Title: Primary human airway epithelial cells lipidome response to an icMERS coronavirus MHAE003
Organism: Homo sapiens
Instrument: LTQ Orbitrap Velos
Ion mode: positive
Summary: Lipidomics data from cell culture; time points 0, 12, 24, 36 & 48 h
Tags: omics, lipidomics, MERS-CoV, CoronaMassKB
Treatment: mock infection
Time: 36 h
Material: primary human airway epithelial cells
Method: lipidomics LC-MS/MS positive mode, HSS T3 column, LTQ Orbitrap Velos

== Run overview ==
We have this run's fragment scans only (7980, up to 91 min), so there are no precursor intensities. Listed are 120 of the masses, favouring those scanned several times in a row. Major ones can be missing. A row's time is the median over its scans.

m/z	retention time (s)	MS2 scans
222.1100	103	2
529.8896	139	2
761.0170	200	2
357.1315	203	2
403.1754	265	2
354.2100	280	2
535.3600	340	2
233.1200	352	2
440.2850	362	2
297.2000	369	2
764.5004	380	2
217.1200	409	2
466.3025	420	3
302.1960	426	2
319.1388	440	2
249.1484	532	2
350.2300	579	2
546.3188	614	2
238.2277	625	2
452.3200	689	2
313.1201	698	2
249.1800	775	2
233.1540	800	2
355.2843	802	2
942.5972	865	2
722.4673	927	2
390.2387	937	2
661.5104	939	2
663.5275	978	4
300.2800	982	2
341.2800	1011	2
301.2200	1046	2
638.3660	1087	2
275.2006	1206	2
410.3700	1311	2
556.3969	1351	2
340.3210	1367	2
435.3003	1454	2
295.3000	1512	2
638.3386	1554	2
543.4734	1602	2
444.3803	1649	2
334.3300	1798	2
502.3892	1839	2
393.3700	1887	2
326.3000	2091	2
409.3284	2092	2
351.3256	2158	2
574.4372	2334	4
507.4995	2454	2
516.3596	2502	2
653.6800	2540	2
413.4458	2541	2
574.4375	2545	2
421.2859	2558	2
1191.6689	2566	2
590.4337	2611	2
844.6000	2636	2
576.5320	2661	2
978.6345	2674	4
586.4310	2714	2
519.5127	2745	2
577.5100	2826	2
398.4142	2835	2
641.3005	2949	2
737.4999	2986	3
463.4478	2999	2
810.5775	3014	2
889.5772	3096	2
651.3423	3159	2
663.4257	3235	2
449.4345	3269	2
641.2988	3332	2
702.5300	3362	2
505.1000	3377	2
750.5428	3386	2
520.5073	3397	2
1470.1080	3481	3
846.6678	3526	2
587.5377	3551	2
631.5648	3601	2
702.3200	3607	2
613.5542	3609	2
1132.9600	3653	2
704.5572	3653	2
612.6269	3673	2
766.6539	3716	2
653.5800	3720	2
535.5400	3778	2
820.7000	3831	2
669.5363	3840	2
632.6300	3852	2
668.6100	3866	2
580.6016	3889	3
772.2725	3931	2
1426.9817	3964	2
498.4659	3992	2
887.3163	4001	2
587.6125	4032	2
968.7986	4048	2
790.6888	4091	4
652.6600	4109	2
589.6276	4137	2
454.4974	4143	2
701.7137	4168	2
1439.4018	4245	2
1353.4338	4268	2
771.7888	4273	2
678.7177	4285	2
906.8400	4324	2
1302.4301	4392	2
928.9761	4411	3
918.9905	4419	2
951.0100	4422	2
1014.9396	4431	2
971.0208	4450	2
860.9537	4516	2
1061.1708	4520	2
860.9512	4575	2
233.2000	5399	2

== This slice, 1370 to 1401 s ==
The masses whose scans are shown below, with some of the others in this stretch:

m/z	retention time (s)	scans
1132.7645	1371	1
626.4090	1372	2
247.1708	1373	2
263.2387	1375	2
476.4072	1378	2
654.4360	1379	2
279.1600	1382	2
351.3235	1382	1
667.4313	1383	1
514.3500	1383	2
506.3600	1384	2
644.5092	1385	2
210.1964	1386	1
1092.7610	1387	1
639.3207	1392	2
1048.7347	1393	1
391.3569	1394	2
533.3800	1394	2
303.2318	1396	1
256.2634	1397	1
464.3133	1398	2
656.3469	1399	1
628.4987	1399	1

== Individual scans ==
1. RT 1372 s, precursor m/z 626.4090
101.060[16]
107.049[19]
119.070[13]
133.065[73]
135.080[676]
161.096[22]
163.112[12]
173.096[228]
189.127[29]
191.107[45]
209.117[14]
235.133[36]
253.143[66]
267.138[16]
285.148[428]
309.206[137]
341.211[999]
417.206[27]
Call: Ion C37H56NO7+, likely [M+NH4]+ of C37H52O7; structure open. Likely class: Benzene and substituted derivatives.
Annotated peaks: m/z 133.065 C9H9O+ | m/z 135.080 C9H11O+ | m/z 173.096 C12H13O+ | m/z 191.107 C12H15O2+ | m/z 253.143 C14H21O4+ | m/z 285.148 C18H21O3+ | m/z 309.206 C18H29O4+ | m/z 341.211 C22H29O3+

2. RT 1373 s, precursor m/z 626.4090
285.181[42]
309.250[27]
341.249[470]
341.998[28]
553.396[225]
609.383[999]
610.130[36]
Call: Mass differences fit NH3 to 609.383.

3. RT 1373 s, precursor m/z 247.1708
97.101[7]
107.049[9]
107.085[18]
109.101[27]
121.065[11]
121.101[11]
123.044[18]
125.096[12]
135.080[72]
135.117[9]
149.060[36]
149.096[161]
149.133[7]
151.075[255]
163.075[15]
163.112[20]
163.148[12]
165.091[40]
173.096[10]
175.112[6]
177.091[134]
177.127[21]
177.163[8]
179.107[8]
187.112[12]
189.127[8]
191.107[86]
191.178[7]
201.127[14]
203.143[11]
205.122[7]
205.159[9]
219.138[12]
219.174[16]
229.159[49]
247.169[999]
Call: Composition C16H23O2+; not identified further.
Annotated peaks: m/z 107.085 C8H11+ (loss of C8H12O2) | m/z 109.101 C8H13+ (loss of C8H10O2) | m/z 121.065 C8H9O+ (loss of C8H14O) | m/z 121.101 C9H13+ (loss of C7H10O2) | m/z 123.044 C7H7O2+ (loss of C9H16) | m/z 125.096 C8H13O+ (loss of C8H10O) | m/z 135.080 C9H11O+ (loss of C7H12O) | m/z 149.060 C9H9O2+ (loss of C7H14) | m/z 149.096 C10H13O+ (loss of C6H10O) | m/z 151.075 C9H11O2+ (loss of C7H12) | m/z 163.075 C10H11O2+ (loss of C6H12) | m/z 163.112 C11H15O+ (loss of C5H8O) | m/z 163.148 C12H19+ (loss of C4H4O2) | m/z 165.091 C10H13O2+ (loss of C6H10) | m/z 173.096 C12H13O+ (loss of C4H10O) | m/z 177.091 C11H13O2+ (loss of C5H10) | m/z 177.127 C12H17O+ (loss of C4H6O) | m/z 187.112 C13H15O+ (loss of C3H8O) | m/z 191.107 C12H15O2+ (loss of C4H8) | m/z 201.127 C14H17O+ (loss of C2H6O) | m/z 203.143 C14H19O+ (loss of C2H4O) | m/z 219.138 C14H19O2+ (loss of C2H4) | m/z 219.174 C15H23O+ (loss of CO) | m/z 229.159 C16H21O+ (loss of H2O) | m/z 247.169 precursor

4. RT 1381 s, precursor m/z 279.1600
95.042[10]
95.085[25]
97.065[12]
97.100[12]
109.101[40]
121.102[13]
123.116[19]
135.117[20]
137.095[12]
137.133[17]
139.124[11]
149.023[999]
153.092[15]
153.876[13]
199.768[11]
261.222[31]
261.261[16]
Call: Dibutyl phthalate, C16H22O4, [M+H]+, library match (level 2). SMILES c1ccc(C(=O)OCCCC)c(C(=O)OCCCC)c1 Stereochemistry is not determined.
Annotated peaks: m/z 95.085 C7H11+ (loss of C9H12O4) | m/z 109.101 C8H13+ (loss of C8H10O4) | m/z 121.102 C9H13+ (loss of C7H10O4) | m/z 123.116 C9H15+ (loss of C7H8O4) | m/z 135.117 C10H15+ (loss of C6H8O4) | m/z 137.095 C9H13O+ (loss of C7H10O3) | m/z 137.133 C10H17+ (loss of C6H6O4) | m/z 149.023 C8H5O3+ (loss of C8H18O)

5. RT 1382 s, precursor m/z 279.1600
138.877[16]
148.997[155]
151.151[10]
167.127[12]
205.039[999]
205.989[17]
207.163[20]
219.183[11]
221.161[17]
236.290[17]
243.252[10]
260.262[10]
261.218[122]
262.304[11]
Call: Composition C16H23O4+; not identified further. This scan alone may not settle the call. Some main peaks are unassigned, so the spectrum may be mixed.

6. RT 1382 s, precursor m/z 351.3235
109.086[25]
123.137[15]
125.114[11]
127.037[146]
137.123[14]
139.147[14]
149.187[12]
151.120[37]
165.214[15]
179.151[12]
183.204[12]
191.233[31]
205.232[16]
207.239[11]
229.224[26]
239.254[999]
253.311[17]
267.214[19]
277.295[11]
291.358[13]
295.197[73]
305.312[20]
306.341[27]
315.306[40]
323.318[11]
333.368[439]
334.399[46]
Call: Best ion formula, uncertain: C19H39N6+. This scan alone may not settle the call. Some main peaks are unassigned, so the spectrum may be mixed.

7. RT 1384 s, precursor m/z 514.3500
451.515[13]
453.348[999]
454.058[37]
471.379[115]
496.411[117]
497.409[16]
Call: Best ion formula, uncertain: C24H53NO8P+. This scan alone may not settle the call. Some main peaks are unassigned, so the spectrum may be mixed.

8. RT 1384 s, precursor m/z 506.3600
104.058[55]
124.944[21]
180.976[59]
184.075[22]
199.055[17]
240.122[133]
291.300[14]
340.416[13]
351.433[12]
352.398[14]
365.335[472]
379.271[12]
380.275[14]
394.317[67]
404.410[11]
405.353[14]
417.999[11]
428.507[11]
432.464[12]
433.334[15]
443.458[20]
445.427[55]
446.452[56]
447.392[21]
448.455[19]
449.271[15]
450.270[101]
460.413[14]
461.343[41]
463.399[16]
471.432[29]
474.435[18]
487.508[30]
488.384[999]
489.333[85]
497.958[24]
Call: Best ion formula, uncertain: C26H53NO6P+.

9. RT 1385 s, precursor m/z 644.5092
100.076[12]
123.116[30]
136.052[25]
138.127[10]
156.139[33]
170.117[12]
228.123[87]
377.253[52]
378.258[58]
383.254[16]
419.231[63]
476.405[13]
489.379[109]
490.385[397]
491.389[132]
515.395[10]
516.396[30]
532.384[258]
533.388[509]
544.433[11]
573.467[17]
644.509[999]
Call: Reads as inorganic or metal-containing ion. This scan alone may not settle the call.

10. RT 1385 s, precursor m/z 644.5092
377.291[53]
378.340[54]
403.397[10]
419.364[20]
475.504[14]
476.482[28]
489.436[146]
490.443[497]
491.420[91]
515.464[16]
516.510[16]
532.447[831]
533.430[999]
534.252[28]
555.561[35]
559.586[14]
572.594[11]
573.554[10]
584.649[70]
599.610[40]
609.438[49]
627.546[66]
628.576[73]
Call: Reads as inorganic or metal-containing ion. This scan alone may not settle the call.

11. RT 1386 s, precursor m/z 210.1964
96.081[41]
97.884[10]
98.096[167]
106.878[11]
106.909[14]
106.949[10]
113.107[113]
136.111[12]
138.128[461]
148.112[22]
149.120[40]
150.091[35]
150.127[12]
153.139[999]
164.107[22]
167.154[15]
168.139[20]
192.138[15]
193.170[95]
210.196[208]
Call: Ion C12H24N3+, likely [M+H]+ of C12H23N3; structure open.
Annotated peaks: m/z 96.081 C6H10N+ (loss of C6H14N2) | m/z 98.096 C6H12N+ (loss of C6H12N2) | m/z 113.107 C6H13N2+ (loss of C6H11N) | m/z 138.128 C9H16N+ (loss of C3H8N2) | m/z 153.139 C9H17N2+ (loss of C3H7N) | m/z 193.170 C12H21N2+ (loss of NH3) | m/z 210.196 precursor

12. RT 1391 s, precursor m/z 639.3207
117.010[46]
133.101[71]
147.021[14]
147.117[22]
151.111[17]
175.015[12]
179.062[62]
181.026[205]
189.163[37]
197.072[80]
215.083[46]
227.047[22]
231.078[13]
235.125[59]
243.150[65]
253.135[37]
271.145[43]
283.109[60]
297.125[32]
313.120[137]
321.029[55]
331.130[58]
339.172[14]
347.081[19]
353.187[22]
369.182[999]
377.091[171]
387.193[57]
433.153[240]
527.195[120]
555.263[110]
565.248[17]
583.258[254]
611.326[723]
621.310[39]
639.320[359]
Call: Tentative formulas, best first: C33H53O8P2+ 0.44. Mass differences fit CO to 611.326, C4H8 to 583.258. Low-mass fragments fit 133.101 C10H13+.

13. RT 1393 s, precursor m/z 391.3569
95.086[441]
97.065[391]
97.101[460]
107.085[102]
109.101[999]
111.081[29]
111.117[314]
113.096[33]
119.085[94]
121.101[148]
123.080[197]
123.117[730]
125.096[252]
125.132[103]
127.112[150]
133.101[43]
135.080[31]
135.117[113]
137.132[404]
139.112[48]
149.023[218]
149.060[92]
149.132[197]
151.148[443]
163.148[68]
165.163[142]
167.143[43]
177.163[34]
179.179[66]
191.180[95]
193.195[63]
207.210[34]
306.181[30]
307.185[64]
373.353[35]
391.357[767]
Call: Level 4: C26H46O2 | [M+H]+.
Annotated peaks: m/z 95.086 C7H11+ | m/z 97.065 C6H9O+ | m/z 97.101 C7H13+ | m/z 107.085 C8H11+ | m/z 109.101 C8H13+ | m/z 111.117 C8H15+ | m/z 119.085 C9H11+ | m/z 121.101 C9H13+ | m/z 123.080 C8H11O+ | m/z 123.117 C9H15+ | m/z 125.096 C8H13O+ | m/z 125.132 C9H17+ | m/z 127.112 C8H15O+ | m/z 133.101 C10H13+ | m/z 135.117 C10H15+ | m/z 137.132 C10H17+ | m/z 139.112 C9H15O+ | m/z 149.132 C11H17+ | m/z 151.148 C11H19+ | m/z 163.148 C12H19+ | m/z 165.163 C12H21+ | m/z 167.143 C11H19O+ | m/z 179.179 C13H23+ | m/z 191.180 C14H23+ | m/z 193.195 C14H25+ (loss of C12H22O2) | m/z 391.357 precursor

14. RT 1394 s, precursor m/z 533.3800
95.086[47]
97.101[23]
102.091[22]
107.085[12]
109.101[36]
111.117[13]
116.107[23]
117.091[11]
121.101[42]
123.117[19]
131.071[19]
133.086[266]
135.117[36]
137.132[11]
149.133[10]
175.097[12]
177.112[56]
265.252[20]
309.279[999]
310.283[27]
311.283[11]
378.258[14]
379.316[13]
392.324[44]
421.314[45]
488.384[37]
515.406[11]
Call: Tentative formulas, best first: C27H53N2O8+ 0.21.

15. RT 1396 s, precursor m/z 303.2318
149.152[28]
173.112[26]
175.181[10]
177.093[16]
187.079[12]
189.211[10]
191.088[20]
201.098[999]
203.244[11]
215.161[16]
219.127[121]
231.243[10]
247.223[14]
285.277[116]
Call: Composition C20H31O2+; not identified further. This scan alone may not settle the call. Some main peaks are unassigned, so the spectrum may be mixed.

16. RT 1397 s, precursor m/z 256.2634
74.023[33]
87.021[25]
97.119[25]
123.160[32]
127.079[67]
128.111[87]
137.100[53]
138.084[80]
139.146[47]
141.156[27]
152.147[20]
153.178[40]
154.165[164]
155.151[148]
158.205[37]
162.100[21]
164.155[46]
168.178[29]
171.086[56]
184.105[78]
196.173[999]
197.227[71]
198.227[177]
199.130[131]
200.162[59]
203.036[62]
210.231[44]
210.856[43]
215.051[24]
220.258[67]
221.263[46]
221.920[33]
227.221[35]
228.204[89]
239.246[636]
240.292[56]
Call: Best ion formula, uncertain: C16H34NO+. This scan alone may not settle the call. Some main peaks are unassigned, so the spectrum may be mixed.

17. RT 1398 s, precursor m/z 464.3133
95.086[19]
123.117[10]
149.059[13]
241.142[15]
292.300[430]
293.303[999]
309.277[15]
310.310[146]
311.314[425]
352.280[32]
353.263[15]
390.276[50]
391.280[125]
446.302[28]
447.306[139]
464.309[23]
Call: Composition C23H47NO6P+; not identified further.

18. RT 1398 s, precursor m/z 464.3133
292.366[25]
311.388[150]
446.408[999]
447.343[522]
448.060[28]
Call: Composition C23H47NO6P+; not identified further. This scan alone may not settle the call. Some main peaks are unassigned, so the spectrum may be mixed.

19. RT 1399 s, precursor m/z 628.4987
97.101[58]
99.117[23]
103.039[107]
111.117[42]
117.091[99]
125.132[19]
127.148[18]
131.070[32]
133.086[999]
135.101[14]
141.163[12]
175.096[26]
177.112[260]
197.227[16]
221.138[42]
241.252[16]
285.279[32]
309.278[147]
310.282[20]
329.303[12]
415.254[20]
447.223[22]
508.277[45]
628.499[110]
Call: Ion C32H70NO10+, likely [M+NH4]+ of C32H66O10; structure open. Likely class: Organooxygen compounds.
Structure candidates for C32H66O10 [M+NH4]+, most likely first: 0.50 CCCCCCCCCCCCCCOCCOCCOCCOCCOCCOCCOCCOCCOCCO | 0.50 none of these
Annotated peaks: m/z 97.101 C7H13+ | m/z 103.039 C4H7O3+ | m/z 111.117 C8H15+ | m/z 117.091 C6H13O2+ | m/z 133.086 C6H13O3+ | m/z 177.112 C8H17O4+ | m/z 221.138 C10H21O5+ | m/z 309.278 C20H37O2+ | m/z 628.499 precursor

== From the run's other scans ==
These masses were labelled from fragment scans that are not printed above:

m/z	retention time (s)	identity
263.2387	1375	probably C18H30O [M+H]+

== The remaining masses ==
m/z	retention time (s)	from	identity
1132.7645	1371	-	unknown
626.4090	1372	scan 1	probably C37H52O7 [M+NH4]+
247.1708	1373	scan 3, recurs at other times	C16H23O2+ (perhaps background, or a peak's tail)
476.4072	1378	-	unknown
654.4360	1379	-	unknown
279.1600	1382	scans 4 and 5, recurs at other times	putatively Dibutyl phthalate or an isomer, C16H22O4 [M+H]+, usually a lab contaminant (perhaps background, or a peak's tail)
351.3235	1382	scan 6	tentatively C19H39N6+ (the spectrum may be mixed)
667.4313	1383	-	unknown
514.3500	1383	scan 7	tentatively C24H53NO8P+ (the spectrum may be mixed)
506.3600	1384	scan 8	tentatively C26H53NO6P+
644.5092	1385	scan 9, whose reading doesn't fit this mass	unknown
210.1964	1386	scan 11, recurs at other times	probably C12H23N3 [M+H]+ (perhaps background, or a peak's tail)
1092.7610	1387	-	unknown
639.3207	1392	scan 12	unknown
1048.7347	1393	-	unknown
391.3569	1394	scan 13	probably C26H46O2 [M+H]+
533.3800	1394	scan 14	unknown
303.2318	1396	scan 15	probably C20H31O2+ (the spectrum may be mixed)
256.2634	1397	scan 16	tentatively C16H34NO+ (the spectrum may be mixed)
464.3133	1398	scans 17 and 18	probably C23H47NO6P+
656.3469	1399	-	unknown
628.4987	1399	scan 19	probably C32H66O10 [M+NH4]+